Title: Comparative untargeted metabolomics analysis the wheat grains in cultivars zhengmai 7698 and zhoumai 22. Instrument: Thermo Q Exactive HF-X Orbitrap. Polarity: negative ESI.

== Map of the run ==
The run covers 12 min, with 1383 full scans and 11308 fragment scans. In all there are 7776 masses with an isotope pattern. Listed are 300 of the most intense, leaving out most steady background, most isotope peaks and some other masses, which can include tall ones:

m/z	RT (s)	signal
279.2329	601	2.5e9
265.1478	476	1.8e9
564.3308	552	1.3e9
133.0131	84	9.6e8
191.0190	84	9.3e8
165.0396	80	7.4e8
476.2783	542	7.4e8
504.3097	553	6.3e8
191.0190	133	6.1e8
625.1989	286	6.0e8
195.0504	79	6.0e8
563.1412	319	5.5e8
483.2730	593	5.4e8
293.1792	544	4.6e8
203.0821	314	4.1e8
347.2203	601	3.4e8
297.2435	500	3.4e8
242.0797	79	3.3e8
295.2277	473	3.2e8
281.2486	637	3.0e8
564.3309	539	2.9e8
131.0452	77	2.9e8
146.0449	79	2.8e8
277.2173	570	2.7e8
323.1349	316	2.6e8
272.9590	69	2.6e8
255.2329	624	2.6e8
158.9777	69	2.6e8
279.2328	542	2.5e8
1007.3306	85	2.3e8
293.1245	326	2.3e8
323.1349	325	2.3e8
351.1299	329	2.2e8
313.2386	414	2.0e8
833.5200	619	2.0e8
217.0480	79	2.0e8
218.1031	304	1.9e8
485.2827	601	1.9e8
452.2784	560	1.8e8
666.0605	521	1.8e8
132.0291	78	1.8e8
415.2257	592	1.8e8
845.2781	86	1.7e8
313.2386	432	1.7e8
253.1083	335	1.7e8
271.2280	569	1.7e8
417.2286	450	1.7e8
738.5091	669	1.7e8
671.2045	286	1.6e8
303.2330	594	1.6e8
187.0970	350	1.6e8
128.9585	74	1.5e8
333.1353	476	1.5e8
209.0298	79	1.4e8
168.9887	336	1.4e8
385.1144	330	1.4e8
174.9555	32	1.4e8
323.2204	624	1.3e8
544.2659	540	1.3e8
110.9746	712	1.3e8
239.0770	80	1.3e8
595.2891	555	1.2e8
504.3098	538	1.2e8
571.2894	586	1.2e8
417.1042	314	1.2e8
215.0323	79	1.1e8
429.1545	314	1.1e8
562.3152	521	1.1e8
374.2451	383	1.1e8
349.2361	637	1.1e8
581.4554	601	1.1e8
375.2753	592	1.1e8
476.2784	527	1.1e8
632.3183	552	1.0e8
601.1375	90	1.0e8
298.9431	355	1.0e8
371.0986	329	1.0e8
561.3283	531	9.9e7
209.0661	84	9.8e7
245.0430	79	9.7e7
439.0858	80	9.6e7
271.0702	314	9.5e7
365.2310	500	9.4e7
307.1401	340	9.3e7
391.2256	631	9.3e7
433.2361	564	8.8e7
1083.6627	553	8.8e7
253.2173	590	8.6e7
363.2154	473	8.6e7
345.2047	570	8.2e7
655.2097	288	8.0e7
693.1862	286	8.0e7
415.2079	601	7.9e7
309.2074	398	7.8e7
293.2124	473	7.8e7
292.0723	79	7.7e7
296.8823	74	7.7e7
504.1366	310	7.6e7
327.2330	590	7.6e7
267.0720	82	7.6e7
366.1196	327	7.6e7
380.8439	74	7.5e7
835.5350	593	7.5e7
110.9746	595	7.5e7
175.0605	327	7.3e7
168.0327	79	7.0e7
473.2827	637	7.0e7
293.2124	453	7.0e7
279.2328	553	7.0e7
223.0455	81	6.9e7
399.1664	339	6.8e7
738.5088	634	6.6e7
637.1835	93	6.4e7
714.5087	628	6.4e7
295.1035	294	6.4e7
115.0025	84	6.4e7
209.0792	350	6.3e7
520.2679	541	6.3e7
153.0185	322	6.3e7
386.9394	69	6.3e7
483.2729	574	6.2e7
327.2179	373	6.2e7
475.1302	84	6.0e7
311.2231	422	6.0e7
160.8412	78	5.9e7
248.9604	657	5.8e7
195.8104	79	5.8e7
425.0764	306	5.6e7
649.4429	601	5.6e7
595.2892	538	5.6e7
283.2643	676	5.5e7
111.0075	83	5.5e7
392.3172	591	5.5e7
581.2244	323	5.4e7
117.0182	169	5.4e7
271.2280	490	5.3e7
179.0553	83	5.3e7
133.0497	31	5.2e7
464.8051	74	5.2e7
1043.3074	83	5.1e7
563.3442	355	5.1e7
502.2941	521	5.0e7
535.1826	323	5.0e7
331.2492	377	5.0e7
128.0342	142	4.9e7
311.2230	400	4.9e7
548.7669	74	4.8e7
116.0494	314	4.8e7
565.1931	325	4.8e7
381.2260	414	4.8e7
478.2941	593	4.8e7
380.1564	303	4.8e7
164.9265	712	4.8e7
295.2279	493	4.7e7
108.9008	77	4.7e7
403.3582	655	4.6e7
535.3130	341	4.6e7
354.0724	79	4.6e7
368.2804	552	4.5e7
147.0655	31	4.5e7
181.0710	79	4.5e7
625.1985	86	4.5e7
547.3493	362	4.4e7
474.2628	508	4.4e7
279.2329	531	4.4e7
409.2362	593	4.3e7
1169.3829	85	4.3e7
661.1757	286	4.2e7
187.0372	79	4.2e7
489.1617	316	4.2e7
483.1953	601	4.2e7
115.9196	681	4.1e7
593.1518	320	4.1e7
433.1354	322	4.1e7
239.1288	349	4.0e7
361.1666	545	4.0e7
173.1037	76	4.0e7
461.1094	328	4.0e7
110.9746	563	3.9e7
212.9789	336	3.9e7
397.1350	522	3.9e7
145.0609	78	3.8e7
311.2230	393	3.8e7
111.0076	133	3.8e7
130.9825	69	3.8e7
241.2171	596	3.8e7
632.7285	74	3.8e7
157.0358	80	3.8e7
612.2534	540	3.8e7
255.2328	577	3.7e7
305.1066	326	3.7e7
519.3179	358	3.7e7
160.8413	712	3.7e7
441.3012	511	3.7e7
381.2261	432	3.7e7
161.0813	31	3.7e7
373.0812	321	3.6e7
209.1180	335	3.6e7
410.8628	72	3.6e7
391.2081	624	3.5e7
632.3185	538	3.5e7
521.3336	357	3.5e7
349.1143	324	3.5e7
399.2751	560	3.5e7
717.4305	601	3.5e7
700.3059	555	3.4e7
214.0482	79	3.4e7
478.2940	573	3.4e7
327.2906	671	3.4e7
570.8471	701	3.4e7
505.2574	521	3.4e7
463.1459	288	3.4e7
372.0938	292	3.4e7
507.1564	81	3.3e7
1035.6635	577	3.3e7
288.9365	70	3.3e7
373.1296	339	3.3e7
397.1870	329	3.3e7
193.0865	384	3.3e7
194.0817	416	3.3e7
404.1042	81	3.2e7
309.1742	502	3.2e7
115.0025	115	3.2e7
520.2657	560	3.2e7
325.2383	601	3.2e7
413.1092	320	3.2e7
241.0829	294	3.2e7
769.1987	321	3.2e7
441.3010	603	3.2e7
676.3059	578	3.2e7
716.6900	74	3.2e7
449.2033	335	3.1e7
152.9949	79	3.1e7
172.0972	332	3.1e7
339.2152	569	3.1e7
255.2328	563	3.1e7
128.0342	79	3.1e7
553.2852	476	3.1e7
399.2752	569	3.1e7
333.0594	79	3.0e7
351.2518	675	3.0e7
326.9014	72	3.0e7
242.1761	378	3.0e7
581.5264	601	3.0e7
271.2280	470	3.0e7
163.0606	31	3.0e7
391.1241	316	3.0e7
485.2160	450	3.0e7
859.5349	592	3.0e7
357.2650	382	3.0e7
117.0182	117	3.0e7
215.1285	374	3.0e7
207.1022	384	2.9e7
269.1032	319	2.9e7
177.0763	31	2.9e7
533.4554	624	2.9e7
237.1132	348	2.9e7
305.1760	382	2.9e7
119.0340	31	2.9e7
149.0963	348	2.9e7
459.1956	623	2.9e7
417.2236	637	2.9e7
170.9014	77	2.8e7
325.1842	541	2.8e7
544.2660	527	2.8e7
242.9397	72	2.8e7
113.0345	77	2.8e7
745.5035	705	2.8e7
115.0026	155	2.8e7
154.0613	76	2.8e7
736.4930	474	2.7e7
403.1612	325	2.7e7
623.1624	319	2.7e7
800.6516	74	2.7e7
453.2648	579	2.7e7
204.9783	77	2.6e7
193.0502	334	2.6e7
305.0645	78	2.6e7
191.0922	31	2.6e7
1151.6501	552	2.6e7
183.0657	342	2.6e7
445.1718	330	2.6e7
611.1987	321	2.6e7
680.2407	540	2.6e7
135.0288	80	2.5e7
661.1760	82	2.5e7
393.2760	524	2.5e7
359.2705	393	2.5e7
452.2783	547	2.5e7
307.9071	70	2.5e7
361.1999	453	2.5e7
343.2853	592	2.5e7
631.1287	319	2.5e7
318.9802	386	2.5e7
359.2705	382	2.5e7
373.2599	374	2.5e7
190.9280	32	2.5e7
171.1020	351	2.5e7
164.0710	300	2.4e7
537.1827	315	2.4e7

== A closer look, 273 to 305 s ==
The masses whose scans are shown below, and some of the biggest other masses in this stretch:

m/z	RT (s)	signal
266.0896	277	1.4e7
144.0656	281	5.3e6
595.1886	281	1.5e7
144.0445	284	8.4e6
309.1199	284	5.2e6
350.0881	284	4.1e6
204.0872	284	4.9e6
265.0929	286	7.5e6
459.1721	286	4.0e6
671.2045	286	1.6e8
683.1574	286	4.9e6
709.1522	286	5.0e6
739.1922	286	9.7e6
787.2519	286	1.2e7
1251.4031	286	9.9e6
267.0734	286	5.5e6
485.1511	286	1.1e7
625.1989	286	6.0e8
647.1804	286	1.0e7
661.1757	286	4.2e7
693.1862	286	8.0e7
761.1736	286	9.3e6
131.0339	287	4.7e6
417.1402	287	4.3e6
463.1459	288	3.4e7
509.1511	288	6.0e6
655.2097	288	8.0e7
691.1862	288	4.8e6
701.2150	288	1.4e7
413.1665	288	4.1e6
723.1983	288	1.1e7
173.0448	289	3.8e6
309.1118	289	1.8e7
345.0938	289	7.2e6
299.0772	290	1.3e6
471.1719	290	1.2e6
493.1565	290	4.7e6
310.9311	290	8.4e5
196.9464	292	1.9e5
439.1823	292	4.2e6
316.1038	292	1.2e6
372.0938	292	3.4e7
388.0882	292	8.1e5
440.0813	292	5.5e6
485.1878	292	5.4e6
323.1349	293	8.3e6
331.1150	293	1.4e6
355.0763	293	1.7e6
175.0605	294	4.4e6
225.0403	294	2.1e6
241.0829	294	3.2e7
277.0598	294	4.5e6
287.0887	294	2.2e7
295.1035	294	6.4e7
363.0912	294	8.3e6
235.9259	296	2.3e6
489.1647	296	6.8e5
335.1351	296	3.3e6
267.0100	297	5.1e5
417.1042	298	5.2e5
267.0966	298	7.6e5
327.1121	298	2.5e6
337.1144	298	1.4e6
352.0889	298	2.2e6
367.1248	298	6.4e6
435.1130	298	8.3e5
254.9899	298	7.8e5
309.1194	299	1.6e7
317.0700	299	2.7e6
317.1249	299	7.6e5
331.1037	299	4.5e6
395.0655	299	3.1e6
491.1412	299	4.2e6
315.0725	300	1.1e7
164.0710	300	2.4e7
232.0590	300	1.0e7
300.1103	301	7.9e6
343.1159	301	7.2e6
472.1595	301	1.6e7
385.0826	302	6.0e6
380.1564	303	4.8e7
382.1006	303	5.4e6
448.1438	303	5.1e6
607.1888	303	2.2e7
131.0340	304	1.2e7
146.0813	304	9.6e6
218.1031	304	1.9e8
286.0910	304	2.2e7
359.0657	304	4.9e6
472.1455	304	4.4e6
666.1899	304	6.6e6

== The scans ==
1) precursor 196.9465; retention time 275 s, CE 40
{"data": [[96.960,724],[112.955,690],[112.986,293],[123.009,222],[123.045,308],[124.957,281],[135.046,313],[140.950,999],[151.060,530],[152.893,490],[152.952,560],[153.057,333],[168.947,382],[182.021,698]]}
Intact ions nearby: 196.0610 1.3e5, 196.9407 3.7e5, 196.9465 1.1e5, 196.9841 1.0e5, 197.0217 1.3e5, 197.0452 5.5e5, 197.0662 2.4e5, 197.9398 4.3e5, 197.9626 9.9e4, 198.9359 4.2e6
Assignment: No confident match or formula. The spectrum may be mixed.

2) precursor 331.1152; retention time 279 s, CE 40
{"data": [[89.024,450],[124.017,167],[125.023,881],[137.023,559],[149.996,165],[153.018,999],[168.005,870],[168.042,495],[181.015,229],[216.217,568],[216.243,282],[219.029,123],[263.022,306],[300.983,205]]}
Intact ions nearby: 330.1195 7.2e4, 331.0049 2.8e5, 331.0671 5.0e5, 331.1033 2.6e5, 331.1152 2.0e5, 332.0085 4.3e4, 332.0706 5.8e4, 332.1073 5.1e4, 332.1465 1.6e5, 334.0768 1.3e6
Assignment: Tentative formulas, best first: C13H19N2O8-, score 0.37. The spectrum may be mixed.

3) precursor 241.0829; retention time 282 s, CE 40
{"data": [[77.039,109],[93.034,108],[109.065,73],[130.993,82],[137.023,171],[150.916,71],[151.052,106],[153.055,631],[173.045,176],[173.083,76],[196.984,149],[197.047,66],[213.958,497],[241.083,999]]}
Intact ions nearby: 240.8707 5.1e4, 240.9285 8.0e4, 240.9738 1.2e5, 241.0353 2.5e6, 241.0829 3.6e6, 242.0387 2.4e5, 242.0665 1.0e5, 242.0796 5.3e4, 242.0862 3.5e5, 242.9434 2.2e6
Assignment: Unknown.

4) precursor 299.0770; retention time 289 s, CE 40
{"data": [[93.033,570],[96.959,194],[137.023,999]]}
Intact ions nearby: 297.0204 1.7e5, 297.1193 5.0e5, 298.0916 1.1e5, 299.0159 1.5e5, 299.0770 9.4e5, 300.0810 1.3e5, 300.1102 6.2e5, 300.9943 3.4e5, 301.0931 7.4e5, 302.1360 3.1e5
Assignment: Peaks explained: 137.023 C7H5O3-, 93.033 C6H5O-. Ion C13H15O8-, likely [M-H]- of C13H16O8; structure open.

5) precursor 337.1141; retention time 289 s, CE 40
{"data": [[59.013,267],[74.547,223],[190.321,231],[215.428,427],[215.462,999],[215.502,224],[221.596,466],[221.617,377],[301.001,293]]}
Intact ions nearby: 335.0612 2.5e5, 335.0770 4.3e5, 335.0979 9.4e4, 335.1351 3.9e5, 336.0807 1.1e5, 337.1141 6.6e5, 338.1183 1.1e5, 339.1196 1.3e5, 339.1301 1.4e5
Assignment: Ion formula C13H21O10-; adduct and structure open. This ion alone may not settle the call. Much of the strong signal is not assigned to this ion.

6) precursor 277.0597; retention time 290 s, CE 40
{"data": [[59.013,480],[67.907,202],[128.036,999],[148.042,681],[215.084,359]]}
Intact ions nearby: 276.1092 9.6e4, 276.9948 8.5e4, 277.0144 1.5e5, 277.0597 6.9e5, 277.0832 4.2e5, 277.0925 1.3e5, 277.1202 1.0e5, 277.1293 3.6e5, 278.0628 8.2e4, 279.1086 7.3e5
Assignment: Ion C10H14ClN2O5-, likely [M+Cl]- of C10H14N2O5; structure open. Likely class: Pyrimidine nucleosides. This ion alone may not settle the call.

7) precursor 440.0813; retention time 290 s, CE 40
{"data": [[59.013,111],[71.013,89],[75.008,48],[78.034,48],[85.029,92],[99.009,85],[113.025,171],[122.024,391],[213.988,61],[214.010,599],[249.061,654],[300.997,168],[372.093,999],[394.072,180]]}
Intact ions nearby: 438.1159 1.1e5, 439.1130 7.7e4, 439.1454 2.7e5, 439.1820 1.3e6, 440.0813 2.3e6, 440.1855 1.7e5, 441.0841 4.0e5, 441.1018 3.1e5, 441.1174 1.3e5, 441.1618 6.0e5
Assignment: Tentative composition C16H19NNaO12-. This ion alone may not settle the call.

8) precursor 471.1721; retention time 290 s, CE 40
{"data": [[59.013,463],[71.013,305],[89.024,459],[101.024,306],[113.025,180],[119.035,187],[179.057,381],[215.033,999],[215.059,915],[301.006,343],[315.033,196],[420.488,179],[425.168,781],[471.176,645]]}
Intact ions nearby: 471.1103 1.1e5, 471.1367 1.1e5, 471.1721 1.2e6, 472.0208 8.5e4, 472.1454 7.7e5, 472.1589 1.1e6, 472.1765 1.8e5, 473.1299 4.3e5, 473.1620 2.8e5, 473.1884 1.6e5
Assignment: No confident match or formula.

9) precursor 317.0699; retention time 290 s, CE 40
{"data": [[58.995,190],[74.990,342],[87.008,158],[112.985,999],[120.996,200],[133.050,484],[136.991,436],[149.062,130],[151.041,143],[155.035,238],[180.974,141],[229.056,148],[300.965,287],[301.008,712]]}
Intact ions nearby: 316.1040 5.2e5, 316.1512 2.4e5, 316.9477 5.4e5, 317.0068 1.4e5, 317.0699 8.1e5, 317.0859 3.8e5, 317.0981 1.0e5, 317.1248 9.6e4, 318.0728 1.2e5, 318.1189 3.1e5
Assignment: Tentative composition C13H15O9-. The selected precursor is its M+2 isotope peak. The spectrum may be mixed.

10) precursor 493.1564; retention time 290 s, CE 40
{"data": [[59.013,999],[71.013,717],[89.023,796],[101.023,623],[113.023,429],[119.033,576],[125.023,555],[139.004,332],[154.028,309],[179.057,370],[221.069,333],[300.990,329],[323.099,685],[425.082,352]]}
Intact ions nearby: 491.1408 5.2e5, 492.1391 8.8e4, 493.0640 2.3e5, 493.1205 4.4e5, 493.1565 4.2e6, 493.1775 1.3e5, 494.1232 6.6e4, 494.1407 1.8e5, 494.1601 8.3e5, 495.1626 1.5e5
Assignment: Ion C20H29O14-, likely [M-H]- of C20H30O14; structure open. A better scan would help confirm this.

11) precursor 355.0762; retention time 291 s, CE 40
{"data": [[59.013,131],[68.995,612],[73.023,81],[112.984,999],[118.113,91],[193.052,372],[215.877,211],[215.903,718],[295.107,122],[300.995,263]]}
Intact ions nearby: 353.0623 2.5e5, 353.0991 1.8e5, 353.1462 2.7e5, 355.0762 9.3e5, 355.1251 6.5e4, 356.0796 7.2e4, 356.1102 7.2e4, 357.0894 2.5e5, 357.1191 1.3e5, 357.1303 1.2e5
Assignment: Comes out with scan 6, and the two masses fit one molecule, C10H14N2O5, as [M+Cl]- there and [M+CF3COO]- here. The ion is then C12H14F3N2O7-.

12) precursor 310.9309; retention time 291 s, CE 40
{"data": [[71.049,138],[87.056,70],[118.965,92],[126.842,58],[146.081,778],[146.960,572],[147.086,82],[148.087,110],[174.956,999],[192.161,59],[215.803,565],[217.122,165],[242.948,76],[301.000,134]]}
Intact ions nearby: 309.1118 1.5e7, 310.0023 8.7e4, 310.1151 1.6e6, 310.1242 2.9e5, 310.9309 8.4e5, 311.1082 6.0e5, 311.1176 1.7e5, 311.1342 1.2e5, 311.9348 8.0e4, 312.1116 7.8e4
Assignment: Likely inorganic or metal-containing ion. A better scan would help confirm this. The spectrum may be mixed.

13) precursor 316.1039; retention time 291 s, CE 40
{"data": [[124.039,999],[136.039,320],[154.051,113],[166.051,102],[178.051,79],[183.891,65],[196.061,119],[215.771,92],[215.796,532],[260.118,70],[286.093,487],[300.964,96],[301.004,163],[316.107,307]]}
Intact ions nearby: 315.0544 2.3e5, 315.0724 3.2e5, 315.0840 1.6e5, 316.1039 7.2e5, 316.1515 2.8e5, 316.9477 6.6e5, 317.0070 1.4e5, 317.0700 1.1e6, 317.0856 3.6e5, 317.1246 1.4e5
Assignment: Assigned product ions: 196.061 C9H10NO4-, 136.039 C7H6NO2-, 124.039 C6H6NO2-. Ion C13H18NO8-, likely [M-H]- of C13H19NO8; structure open.

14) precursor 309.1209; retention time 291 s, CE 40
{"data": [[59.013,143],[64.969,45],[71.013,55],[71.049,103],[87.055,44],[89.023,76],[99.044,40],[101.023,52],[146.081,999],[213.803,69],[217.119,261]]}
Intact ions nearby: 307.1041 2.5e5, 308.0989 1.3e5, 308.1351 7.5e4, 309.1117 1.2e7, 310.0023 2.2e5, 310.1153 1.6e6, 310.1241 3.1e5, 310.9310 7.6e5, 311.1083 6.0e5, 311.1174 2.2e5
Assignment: Tentative formulas, best first: C13H17N4O5-, score 0.39. The spectrum may be mixed.

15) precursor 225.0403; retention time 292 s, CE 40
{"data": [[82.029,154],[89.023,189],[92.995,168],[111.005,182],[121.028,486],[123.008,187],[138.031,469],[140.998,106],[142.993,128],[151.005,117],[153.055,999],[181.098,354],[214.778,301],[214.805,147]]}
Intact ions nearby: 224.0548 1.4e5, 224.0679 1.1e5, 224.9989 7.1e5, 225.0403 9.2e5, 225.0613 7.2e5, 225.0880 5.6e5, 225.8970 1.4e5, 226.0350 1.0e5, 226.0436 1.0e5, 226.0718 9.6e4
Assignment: Assigned product ions: 153.055 C8H9O3-, 121.028 C7H5O2-, 89.023 C3H5O3-. Ion formula C10H9O6-; adduct and structure open.

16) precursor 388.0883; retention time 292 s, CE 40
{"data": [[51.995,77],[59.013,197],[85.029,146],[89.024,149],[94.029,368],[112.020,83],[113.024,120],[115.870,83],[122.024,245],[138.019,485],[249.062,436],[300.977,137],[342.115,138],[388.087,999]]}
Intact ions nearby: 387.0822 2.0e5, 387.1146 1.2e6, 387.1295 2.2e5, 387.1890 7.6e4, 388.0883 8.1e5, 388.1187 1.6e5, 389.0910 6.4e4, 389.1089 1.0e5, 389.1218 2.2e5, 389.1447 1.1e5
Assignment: Assigned product ions: 138.019 C6H4NO3-, 122.024 C6H4NO2-, 94.029 C5H4NO-, 89.024 C3H5O3-, 85.029 C4H5O2-, 59.013 C2H3O2-. Ion formula C15H18NO11-; adduct and structure open. Likely class: Organooxygen compounds.

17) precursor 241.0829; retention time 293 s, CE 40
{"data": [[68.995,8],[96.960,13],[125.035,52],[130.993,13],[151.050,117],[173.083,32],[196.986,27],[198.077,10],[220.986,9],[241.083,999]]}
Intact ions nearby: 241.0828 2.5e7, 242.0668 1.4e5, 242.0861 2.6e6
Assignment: Elutes with scan 6, and together they fit one molecule, C10H14N2O5, as [M+Cl]- there and [M-H]- here. That would make the ion C10H13N2O5-.
Chance of each structure for C10H14N2O5 [M-H]-:
Thymidine, Cc1cn(C2CC(O)C(CO)O2)c(=O)[nH]c1=O, p=0.12
CC=C1C(=O)NC(=O)N1C1CC(O)C(CO)O1, p=0.04
not listed, p=0.84

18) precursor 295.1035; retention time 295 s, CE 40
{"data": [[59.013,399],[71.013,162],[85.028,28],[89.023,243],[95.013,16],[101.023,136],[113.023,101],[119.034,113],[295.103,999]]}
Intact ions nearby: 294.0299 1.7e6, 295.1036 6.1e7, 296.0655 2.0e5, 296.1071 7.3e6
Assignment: Assigned ions: 89.023 C3H5O3-, 59.013 C2H3O2-. Ion C11H19O9-, likely [M-H]- of C11H20O9; structure open.

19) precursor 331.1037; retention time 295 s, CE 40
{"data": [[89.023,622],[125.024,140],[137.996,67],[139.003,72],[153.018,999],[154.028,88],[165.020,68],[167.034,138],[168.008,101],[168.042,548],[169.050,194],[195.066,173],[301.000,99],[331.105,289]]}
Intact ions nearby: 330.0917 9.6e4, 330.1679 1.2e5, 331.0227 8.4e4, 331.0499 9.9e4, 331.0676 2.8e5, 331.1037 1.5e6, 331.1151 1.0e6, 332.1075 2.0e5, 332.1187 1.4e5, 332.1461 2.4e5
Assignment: Assigned ions: 153.018 C7H5O4-, 89.023 C3H5O3-. Tentative composition C14H19O9-. The spectrum may be mixed.

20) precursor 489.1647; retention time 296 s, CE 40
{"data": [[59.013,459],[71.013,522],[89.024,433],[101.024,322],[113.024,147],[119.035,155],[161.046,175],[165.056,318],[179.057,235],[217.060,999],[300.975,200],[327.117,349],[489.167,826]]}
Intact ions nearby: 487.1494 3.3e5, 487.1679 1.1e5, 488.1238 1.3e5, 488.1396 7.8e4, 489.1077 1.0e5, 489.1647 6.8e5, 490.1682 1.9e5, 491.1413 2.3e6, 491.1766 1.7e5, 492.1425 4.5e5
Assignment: No confident match or formula.

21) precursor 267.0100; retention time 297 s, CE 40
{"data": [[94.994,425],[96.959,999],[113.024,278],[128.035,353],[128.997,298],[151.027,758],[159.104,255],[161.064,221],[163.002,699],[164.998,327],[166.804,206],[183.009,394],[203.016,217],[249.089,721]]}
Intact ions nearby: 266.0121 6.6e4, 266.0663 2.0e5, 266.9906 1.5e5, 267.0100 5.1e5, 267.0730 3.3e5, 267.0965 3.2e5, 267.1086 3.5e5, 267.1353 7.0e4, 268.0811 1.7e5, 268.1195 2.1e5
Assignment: Unassigned. The spectrum may be mixed.

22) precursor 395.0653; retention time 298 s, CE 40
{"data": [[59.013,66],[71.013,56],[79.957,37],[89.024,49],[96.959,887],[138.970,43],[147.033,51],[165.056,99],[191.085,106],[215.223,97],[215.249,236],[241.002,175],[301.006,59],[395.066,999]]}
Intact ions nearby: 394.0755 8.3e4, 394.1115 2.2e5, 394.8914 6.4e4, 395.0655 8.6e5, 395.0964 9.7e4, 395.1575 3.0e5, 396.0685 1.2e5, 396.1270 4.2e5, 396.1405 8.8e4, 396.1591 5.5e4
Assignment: No annotation.

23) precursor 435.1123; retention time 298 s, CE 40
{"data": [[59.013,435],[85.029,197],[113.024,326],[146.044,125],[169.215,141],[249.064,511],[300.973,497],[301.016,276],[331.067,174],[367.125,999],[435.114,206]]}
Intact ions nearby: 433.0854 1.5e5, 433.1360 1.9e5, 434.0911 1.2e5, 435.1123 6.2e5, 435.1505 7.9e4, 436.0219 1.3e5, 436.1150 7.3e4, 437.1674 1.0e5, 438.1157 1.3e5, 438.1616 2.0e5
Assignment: Tentative composition C15H22F3O11-. This ion alone may not settle the call.

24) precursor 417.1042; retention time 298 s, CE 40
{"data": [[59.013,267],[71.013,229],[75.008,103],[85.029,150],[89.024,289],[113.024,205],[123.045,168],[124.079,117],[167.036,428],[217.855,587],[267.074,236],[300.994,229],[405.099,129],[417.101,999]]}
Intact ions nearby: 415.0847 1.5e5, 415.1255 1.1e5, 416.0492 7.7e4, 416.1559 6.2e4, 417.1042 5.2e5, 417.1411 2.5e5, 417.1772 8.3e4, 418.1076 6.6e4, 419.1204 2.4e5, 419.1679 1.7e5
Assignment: Assigned ions: 113.024 C5H5O3-, 89.024 C3H5O3-, 85.029 C4H5O2-, 75.008 C2H3O3-, 71.013 C3H3O2-, 59.013 C2H3O2-. Tentative composition C17H21O12-.

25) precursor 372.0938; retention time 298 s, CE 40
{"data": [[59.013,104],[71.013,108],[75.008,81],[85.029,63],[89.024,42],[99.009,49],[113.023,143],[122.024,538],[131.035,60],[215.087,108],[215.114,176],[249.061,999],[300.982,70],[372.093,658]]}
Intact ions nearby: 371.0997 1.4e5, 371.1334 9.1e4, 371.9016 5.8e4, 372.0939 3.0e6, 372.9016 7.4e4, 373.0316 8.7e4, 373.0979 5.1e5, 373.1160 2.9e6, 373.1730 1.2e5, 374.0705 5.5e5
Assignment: Peaks explained: 122.024 C6H4NO2-, 113.023 C5H5O3-, 71.013 C3H3O2-. Ion formula C15H18NO10-; adduct and structure open.

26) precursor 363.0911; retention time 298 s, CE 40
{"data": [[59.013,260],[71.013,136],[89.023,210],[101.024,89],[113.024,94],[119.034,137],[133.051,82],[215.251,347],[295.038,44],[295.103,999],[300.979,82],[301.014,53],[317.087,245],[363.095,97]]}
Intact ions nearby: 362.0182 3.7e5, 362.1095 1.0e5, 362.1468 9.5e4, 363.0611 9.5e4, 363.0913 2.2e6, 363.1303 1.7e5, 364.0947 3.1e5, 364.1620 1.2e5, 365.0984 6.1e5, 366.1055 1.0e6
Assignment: Appears at about the same time as scan 18, and together they fit one molecule, C11H20O9, as [M-H]- there and [M-H+HCOONa]- here. The ion is then C12H20NaO11-.

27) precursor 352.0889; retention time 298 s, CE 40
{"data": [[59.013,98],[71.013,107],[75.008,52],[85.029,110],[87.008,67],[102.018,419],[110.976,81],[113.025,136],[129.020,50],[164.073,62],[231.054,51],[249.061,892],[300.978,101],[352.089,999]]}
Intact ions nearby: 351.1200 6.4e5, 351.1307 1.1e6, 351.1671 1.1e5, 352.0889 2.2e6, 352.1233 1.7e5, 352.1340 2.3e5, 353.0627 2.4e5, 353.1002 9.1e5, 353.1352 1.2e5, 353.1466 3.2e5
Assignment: Unknown.

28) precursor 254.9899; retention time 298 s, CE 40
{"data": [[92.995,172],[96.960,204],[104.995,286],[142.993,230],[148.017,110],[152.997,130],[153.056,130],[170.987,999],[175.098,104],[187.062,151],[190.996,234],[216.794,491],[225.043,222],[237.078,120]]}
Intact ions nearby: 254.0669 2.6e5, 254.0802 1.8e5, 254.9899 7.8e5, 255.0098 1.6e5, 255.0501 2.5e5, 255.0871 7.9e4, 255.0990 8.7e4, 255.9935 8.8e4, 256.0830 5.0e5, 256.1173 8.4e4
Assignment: Tentative composition C6H2F7O3-. A better scan would help confirm this.

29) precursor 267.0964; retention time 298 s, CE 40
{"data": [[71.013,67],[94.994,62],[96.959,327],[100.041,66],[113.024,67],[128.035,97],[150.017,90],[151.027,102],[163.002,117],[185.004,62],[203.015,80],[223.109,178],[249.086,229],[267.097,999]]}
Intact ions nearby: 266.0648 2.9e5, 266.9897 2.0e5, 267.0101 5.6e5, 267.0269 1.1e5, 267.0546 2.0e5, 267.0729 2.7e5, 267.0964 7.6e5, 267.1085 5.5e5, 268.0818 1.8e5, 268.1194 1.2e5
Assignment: No annotation. The spectrum may be mixed.

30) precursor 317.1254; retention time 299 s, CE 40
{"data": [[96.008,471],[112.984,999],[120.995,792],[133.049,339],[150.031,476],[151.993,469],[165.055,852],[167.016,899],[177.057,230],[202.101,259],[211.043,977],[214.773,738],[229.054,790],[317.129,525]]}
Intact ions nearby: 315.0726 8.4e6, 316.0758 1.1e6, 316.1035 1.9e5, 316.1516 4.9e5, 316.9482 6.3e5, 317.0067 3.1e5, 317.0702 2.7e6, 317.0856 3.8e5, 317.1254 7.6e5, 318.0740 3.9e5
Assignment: Unknown. The spectrum may be mixed.

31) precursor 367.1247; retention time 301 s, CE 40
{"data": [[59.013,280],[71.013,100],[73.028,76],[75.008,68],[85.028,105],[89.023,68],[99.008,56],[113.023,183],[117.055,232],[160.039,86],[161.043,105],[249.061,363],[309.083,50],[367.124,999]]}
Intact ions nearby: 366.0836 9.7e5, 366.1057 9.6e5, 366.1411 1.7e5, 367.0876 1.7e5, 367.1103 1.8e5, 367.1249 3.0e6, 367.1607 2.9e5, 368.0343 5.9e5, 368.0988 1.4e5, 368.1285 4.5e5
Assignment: Tentative composition C14H23O11-. A better scan would help confirm this.

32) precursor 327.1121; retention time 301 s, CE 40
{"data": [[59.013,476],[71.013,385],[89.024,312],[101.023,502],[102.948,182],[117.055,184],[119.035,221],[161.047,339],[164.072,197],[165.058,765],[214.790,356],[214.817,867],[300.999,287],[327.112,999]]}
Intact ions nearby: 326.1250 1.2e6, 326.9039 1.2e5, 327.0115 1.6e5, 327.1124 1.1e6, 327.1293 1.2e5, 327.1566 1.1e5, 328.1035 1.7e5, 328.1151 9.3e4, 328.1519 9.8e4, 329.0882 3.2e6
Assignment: Mass differences fit C6H10O5 to 165.058.

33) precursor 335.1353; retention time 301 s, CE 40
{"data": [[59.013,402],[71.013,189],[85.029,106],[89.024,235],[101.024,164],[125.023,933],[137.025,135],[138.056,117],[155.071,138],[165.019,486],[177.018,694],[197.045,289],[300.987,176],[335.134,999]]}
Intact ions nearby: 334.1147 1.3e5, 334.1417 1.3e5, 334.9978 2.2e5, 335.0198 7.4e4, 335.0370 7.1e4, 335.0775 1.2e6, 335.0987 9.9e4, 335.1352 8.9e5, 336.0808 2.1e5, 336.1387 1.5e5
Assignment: Assigned product ions: 177.018 C9H5O4-, 165.019 C8H5O4-, 125.023 C6H5O3-, 89.024 C3H5O3-, 71.013 C3H3O2-, 59.013 C2H3O2-. Tentative composition C14H23O9-. The spectrum may be mixed.

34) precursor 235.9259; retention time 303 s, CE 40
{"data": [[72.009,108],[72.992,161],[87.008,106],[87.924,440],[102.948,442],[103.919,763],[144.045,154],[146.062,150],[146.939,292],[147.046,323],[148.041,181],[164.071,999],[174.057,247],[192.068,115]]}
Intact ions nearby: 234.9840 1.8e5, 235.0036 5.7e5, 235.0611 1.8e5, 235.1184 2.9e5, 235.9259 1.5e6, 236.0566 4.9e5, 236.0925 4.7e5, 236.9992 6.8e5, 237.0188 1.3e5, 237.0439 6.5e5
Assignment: Likely inorganic or metal-containing ion. A better scan would help confirm this.

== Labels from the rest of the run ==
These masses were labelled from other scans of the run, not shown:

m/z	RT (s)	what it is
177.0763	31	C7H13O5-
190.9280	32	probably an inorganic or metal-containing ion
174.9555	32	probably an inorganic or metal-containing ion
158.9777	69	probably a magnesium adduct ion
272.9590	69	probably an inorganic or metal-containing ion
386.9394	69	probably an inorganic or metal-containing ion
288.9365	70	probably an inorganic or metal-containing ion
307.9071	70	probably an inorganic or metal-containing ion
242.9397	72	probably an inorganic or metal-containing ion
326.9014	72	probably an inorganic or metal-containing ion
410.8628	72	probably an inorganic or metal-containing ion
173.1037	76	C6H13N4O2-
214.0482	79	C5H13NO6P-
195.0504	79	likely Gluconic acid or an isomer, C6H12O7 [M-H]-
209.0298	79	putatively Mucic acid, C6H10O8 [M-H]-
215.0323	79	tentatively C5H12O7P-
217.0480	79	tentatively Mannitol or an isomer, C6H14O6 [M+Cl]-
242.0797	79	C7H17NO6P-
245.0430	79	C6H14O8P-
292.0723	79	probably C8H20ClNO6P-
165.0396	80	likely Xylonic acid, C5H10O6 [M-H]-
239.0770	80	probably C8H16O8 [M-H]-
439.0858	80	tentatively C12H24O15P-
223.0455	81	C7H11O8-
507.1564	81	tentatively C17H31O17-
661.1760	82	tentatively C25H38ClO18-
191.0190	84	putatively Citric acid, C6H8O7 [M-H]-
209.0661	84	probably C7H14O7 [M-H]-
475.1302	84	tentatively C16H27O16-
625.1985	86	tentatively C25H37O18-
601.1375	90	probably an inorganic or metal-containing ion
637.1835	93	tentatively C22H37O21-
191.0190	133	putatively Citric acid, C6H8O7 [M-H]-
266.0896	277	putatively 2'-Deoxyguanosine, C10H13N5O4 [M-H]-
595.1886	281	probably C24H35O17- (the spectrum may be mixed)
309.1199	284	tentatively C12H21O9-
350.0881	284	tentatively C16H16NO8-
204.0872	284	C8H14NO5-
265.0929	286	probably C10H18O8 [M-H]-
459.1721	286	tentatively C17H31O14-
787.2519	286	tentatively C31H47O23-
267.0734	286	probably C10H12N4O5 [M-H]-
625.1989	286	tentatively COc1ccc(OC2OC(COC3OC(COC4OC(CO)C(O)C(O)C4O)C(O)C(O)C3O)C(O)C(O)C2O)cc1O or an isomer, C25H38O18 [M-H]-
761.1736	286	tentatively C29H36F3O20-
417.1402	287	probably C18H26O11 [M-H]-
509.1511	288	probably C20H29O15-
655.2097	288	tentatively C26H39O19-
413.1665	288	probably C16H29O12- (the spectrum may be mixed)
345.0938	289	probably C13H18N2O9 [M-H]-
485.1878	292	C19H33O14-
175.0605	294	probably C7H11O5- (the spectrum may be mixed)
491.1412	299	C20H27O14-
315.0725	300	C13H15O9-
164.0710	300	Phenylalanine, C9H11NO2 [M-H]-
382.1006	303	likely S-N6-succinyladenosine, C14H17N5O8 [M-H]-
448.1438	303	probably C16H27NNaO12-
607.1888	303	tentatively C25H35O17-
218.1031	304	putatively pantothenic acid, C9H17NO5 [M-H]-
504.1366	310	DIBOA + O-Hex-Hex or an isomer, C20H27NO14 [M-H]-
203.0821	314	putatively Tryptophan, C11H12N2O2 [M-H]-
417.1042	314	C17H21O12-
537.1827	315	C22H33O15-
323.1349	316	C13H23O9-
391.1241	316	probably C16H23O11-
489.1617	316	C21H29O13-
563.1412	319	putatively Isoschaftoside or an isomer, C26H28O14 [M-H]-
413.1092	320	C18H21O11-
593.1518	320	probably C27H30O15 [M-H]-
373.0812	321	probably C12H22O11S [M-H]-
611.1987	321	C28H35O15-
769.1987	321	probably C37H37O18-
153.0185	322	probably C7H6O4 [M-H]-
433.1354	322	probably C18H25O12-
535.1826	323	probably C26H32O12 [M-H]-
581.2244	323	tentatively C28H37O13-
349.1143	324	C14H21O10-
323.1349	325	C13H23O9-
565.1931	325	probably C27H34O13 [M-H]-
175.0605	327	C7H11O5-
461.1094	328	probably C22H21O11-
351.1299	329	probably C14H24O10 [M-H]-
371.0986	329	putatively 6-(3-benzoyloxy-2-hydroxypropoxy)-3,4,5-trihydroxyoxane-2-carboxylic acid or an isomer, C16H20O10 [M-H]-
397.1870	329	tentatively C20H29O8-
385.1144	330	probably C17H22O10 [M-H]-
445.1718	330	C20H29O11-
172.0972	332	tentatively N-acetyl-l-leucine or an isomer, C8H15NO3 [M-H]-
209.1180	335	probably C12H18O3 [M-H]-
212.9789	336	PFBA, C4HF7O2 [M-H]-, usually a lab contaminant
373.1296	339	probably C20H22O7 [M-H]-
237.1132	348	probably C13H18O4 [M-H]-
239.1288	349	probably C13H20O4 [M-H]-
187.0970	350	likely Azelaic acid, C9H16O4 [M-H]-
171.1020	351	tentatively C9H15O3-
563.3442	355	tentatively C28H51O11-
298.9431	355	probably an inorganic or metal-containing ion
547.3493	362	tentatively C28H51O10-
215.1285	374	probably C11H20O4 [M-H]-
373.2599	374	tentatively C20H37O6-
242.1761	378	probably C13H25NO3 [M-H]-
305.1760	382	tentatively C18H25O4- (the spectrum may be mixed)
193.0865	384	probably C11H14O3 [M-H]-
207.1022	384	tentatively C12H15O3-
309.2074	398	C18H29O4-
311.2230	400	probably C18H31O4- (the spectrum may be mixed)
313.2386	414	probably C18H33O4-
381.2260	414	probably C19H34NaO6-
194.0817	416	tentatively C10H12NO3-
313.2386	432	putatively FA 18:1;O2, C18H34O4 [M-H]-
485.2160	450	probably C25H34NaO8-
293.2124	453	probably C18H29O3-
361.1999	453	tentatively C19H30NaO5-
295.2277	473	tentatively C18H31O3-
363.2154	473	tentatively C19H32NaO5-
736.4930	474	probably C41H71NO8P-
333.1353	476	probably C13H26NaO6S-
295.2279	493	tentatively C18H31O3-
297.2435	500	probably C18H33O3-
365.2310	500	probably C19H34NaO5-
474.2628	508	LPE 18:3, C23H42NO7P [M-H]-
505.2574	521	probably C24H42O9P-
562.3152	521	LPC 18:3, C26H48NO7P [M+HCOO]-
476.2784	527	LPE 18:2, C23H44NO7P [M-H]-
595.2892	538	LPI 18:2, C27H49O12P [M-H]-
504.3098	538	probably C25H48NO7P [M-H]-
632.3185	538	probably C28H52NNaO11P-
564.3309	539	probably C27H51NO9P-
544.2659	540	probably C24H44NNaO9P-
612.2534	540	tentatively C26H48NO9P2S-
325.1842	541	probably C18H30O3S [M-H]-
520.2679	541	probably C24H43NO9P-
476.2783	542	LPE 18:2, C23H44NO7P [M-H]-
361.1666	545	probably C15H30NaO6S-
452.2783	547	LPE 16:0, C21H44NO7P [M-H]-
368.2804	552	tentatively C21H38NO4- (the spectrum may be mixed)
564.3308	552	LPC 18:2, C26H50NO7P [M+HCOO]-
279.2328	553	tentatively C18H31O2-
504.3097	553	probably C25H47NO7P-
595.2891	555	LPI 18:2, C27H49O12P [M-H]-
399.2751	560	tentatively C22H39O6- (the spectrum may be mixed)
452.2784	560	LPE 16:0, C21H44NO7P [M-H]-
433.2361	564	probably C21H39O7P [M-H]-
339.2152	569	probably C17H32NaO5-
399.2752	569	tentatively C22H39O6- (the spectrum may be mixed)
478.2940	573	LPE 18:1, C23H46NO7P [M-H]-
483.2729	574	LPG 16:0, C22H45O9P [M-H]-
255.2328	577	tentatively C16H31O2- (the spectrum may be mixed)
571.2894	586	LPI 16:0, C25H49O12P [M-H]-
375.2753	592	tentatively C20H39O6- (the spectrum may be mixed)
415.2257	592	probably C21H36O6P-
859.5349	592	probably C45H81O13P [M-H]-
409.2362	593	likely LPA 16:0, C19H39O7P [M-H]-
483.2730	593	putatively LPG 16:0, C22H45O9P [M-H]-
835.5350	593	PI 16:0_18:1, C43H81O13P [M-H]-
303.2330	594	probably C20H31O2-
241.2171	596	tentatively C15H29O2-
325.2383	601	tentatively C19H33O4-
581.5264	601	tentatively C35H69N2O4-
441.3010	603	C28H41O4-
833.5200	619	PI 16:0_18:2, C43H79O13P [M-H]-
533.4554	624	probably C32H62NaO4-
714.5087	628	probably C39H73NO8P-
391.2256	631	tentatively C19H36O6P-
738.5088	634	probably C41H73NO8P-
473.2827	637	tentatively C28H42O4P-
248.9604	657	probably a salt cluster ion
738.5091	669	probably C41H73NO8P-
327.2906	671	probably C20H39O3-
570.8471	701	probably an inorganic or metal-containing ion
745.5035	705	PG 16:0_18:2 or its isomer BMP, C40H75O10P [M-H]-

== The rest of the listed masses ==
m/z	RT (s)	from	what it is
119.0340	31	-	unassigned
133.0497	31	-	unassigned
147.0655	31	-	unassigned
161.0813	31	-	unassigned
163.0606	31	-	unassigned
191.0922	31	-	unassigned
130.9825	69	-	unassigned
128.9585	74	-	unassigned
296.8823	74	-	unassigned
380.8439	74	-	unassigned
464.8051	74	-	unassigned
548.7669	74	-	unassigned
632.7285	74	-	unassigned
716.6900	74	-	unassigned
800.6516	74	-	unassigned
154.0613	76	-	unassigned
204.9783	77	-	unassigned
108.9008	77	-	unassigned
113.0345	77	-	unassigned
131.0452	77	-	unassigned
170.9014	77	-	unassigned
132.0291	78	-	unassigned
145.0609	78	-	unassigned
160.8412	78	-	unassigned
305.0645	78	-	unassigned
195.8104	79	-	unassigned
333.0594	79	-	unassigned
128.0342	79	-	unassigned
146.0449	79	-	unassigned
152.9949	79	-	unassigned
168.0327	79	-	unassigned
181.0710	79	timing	probably [M-H]- of the molecule that gives 217.0480 (tentatively Mannitol or an isomer)
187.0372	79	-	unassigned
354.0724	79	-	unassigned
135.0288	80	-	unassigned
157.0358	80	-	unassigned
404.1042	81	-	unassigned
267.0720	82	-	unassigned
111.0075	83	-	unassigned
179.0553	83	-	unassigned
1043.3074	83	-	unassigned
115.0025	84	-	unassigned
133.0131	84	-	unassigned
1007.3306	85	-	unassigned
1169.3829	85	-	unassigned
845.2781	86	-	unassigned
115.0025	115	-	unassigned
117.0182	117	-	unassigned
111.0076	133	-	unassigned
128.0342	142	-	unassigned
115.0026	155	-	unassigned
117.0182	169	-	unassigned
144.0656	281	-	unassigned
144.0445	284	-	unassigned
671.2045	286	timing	probably [M+HCOO]- of the molecule that gives 625.1989 (C25H38O18)
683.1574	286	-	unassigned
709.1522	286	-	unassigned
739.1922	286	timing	probably [M+CF3COO]- of the molecule that gives 625.1989 (C25H38O18)
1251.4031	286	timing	probably [2M-H]- of the molecule that gives 625.1989 (C25H38O18)
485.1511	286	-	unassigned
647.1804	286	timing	probably [M+Na-2H]- of the molecule that gives 625.1989 (C25H38O18)
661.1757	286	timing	probably [M+Cl]- of the molecule that gives 625.1989 (C25H38O18)
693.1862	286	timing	probably [M-H+HCOONa]- of the molecule that gives 625.1989 (C25H38O18)
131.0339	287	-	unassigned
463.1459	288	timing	probably [M+HCOO]- of the molecule that gives 417.1402 (C18H26O11)
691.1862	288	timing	probably [M+Cl]- of the molecule that gives 655.2097 (tentatively C26H40O19)
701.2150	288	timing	probably [M+HCOO]- of the molecule that gives 655.2097 (tentatively C26H40O19)
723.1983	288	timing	probably [M-H+HCOONa]- of the molecule that gives 655.2097 (tentatively C26H40O19)
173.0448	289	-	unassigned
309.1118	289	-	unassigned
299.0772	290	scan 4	probably C13H16O8 [M-H]-
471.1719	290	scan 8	unassigned
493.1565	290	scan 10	probably C20H30O14 [M-H]-
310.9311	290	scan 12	probably an inorganic or metal-containing ion
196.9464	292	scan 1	unassigned
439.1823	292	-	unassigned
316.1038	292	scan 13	probably C13H19NO8 [M-H]-
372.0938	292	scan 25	probably C15H18NO10-
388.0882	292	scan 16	C15H18NO11-
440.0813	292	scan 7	tentatively C16H19NNaO12-
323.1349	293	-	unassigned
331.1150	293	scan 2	unassigned
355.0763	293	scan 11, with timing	probably [M+CF3COO]- of the molecule that gives 241.0829 (C10H14N2O5)
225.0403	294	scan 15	C10H9O6-
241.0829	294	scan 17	probably C10H14N2O5 [M-H]-
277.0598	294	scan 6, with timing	probably [M+Cl]- of the molecule that gives 241.0829 (C10H14N2O5)
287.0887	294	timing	probably [M+HCOO]- of the molecule that gives 241.0829 (C10H14N2O5)
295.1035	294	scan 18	probably C11H20O9 [M-H]-
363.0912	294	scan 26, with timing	probably [M-H+HCOONa]- of the molecule that gives 295.1035 (C11H20O9)
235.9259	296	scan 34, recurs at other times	probably an inorganic or metal-containing ion (perhaps background, or a peak's tail)
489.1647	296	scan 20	unassigned
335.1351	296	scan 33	tentatively C14H23O9- (the spectrum may be mixed)
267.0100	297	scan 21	unassigned
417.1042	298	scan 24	tentatively C17H21O12-
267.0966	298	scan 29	unassigned
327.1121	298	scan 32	unassigned
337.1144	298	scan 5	probably C13H21O10- (the spectrum may be mixed)
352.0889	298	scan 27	unassigned
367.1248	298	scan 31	tentatively C14H23O11-
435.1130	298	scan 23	tentatively C15H22F3O11-
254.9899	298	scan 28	tentatively C6H2F7O3-
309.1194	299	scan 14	unassigned
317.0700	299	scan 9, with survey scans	probably an isotope peak of 315.0725
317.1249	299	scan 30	unassigned
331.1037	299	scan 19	tentatively C14H19O9- (the spectrum may be mixed)
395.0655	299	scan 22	unassigned
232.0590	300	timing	probably [M-H+HCOONa]- of the molecule that gives 164.0710 (Phenylalanine)
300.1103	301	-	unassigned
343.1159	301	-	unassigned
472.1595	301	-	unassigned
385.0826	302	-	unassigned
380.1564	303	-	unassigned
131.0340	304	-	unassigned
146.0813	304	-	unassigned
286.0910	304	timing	probably [M-H+HCOONa]- of the molecule that gives 218.1031 (putatively pantothenic acid)
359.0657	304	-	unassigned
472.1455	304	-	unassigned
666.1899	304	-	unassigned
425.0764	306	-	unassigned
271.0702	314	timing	probably [M-H+HCOONa]- of the molecule that gives 203.0821 (putatively Tryptophan)
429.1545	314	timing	probably [2M+Na-2H]- of the molecule that gives 203.0821 (putatively Tryptophan)
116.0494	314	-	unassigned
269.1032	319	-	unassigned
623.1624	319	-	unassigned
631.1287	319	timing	probably [M-H+HCOONa]- of the molecule that gives 563.1412 (putatively Isoschaftoside or an isomer)
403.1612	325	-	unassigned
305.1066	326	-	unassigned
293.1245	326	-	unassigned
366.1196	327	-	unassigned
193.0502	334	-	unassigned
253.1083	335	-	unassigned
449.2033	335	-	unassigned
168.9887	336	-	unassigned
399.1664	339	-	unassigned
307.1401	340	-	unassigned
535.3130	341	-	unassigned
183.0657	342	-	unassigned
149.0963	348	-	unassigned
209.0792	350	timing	probably [M+Na-2H]- of the molecule that gives 187.0970 (likely Azelaic acid)
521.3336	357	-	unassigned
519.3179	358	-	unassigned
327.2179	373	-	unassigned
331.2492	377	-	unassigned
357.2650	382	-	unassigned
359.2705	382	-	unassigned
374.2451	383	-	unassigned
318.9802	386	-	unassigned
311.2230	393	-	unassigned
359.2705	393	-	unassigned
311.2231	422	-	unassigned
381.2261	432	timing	probably [M-H+HCOONa]- of the molecule that gives 313.2386 (putatively FA 18:1;O2)
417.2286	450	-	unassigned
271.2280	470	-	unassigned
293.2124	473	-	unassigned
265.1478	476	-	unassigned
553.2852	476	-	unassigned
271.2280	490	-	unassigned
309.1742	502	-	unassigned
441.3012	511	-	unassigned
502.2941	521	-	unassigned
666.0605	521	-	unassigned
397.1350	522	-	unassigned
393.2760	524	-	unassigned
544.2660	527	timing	probably [M-H+HCOONa]- of the molecule that gives 476.2784 (LPE 18:2)
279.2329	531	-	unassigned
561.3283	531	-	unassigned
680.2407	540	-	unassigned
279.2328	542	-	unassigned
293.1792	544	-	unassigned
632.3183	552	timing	probably [M+HCOO+HCOONa]- of the molecule that gives 564.3308 (LPC 18:2)
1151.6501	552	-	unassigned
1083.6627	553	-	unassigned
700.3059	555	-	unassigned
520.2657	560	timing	probably [M-H+HCOONa]- of the molecule that gives 452.2784 (LPE 16:0)
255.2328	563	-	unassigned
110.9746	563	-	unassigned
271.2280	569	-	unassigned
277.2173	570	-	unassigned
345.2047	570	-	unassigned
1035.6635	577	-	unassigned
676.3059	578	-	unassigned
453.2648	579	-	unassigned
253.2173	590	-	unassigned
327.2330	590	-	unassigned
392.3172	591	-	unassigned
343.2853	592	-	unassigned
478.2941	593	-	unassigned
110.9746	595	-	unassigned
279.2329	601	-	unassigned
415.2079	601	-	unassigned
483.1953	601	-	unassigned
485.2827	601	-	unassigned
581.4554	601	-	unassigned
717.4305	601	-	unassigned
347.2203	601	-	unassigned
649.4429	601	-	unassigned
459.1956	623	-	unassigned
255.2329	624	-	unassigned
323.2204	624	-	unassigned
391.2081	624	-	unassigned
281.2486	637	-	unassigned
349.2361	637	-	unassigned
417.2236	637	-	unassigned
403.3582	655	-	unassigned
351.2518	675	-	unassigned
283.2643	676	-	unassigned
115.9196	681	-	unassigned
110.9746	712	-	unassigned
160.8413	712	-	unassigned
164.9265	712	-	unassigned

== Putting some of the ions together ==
- At 79 s, 2 masses probably come from one molecule, tentatively Mannitol or an isomer (C6H14O6): 217.0480 [M+Cl]- and 181.0710 [M-H]-.
- At 286 s, 7 masses probably come from one molecule, tentatively COc1ccc(OC2OC(COC3OC(COC4OC(CO)C(O)C(O)C4O)C(O)C(O)C3O)C(O)C(O)C2O)cc1O or an isomer (C25H38O18): 625.1989 [M-H]-, 671.2045 [M+HCOO]-, 661.1757 [M+Cl]-, 647.1804 [M+Na-2H]-, 693.1862 [M-H+HCOONa]-, 739.1922 [M+CF3COO]- and 1251.4031 [2M-H]-.
- At 287 s, 2 masses probably come from one molecule, C18H26O11: 417.1402 [M-H]- and 463.1459 [M+HCOO]-.
- At 288 s, 4 masses probably come from one molecule, C26H40O19: 655.2097 [M-H]-, 701.2150 [M+HCOO]-, 691.1862 [M+Cl]- and 723.1983 [M-H+HCOONa]-.
- At 294 s, 4 masses probably come from one molecule, C10H14N2O5: 241.0829 [M-H]-, 287.0887 [M+HCOO]-, 277.0598 [M+Cl]- and 355.0763 [M+CF3COO]-.
- At 294 s, 2 masses probably come from one molecule, C11H20O9: 295.1035 [M-H]- and 363.0912 [M-H+HCOONa]-.
- At 300 s, 2 masses probably come from one molecule, Phenylalanine (C9H11NO2): 164.0710 [M-H]- and 232.0590 [M-H+HCOONa]-.
- At 304 s, 2 masses probably come from one molecule, putatively pantothenic acid (C9H17NO5): 218.1031 [M-H]- and 286.0910 [M-H+HCOONa]-.
- At 314 s, 3 masses probably come from one molecule, putatively Tryptophan (C11H12N2O2): 203.0821 [M-H]-, 271.0702 [M-H+HCOONa]- and 429.1545 [2M+Na-2H]-.
- At 319 s, 2 masses probably come from one molecule, putatively Isoschaftoside or an isomer (C26H28O14): 563.1412 [M-H]- and 631.1287 [M-H+HCOONa]-.
- At 350 s, 2 masses probably come from one molecule, likely Azelaic acid (C9H16O4): 187.0970 [M-H]- and 209.0792 [M+Na-2H]-.
- At 432 s, 2 masses probably come from one molecule, putatively FA 18:1;O2 (C18H34O4): 313.2386 [M-H]- and 381.2261 [M-H+HCOONa]-.
- At 527 s, 2 masses probably come from one molecule, LPE 18:2 (C23H44NO7P): 476.2784 [M-H]- and 544.2660 [M-H+HCOONa]-.
- At 552 s, 2 masses probably come from one molecule, LPC 18:2 (C26H50NO7P): 564.3308 [M+HCOO]- and 632.3183 [M+HCOO+HCOONa]-.
- At 560 s, 2 masses probably come from one molecule, LPE 16:0 (C21H44NO7P): 452.2784 [M-H]- and 520.2657 [M-H+HCOONa]-.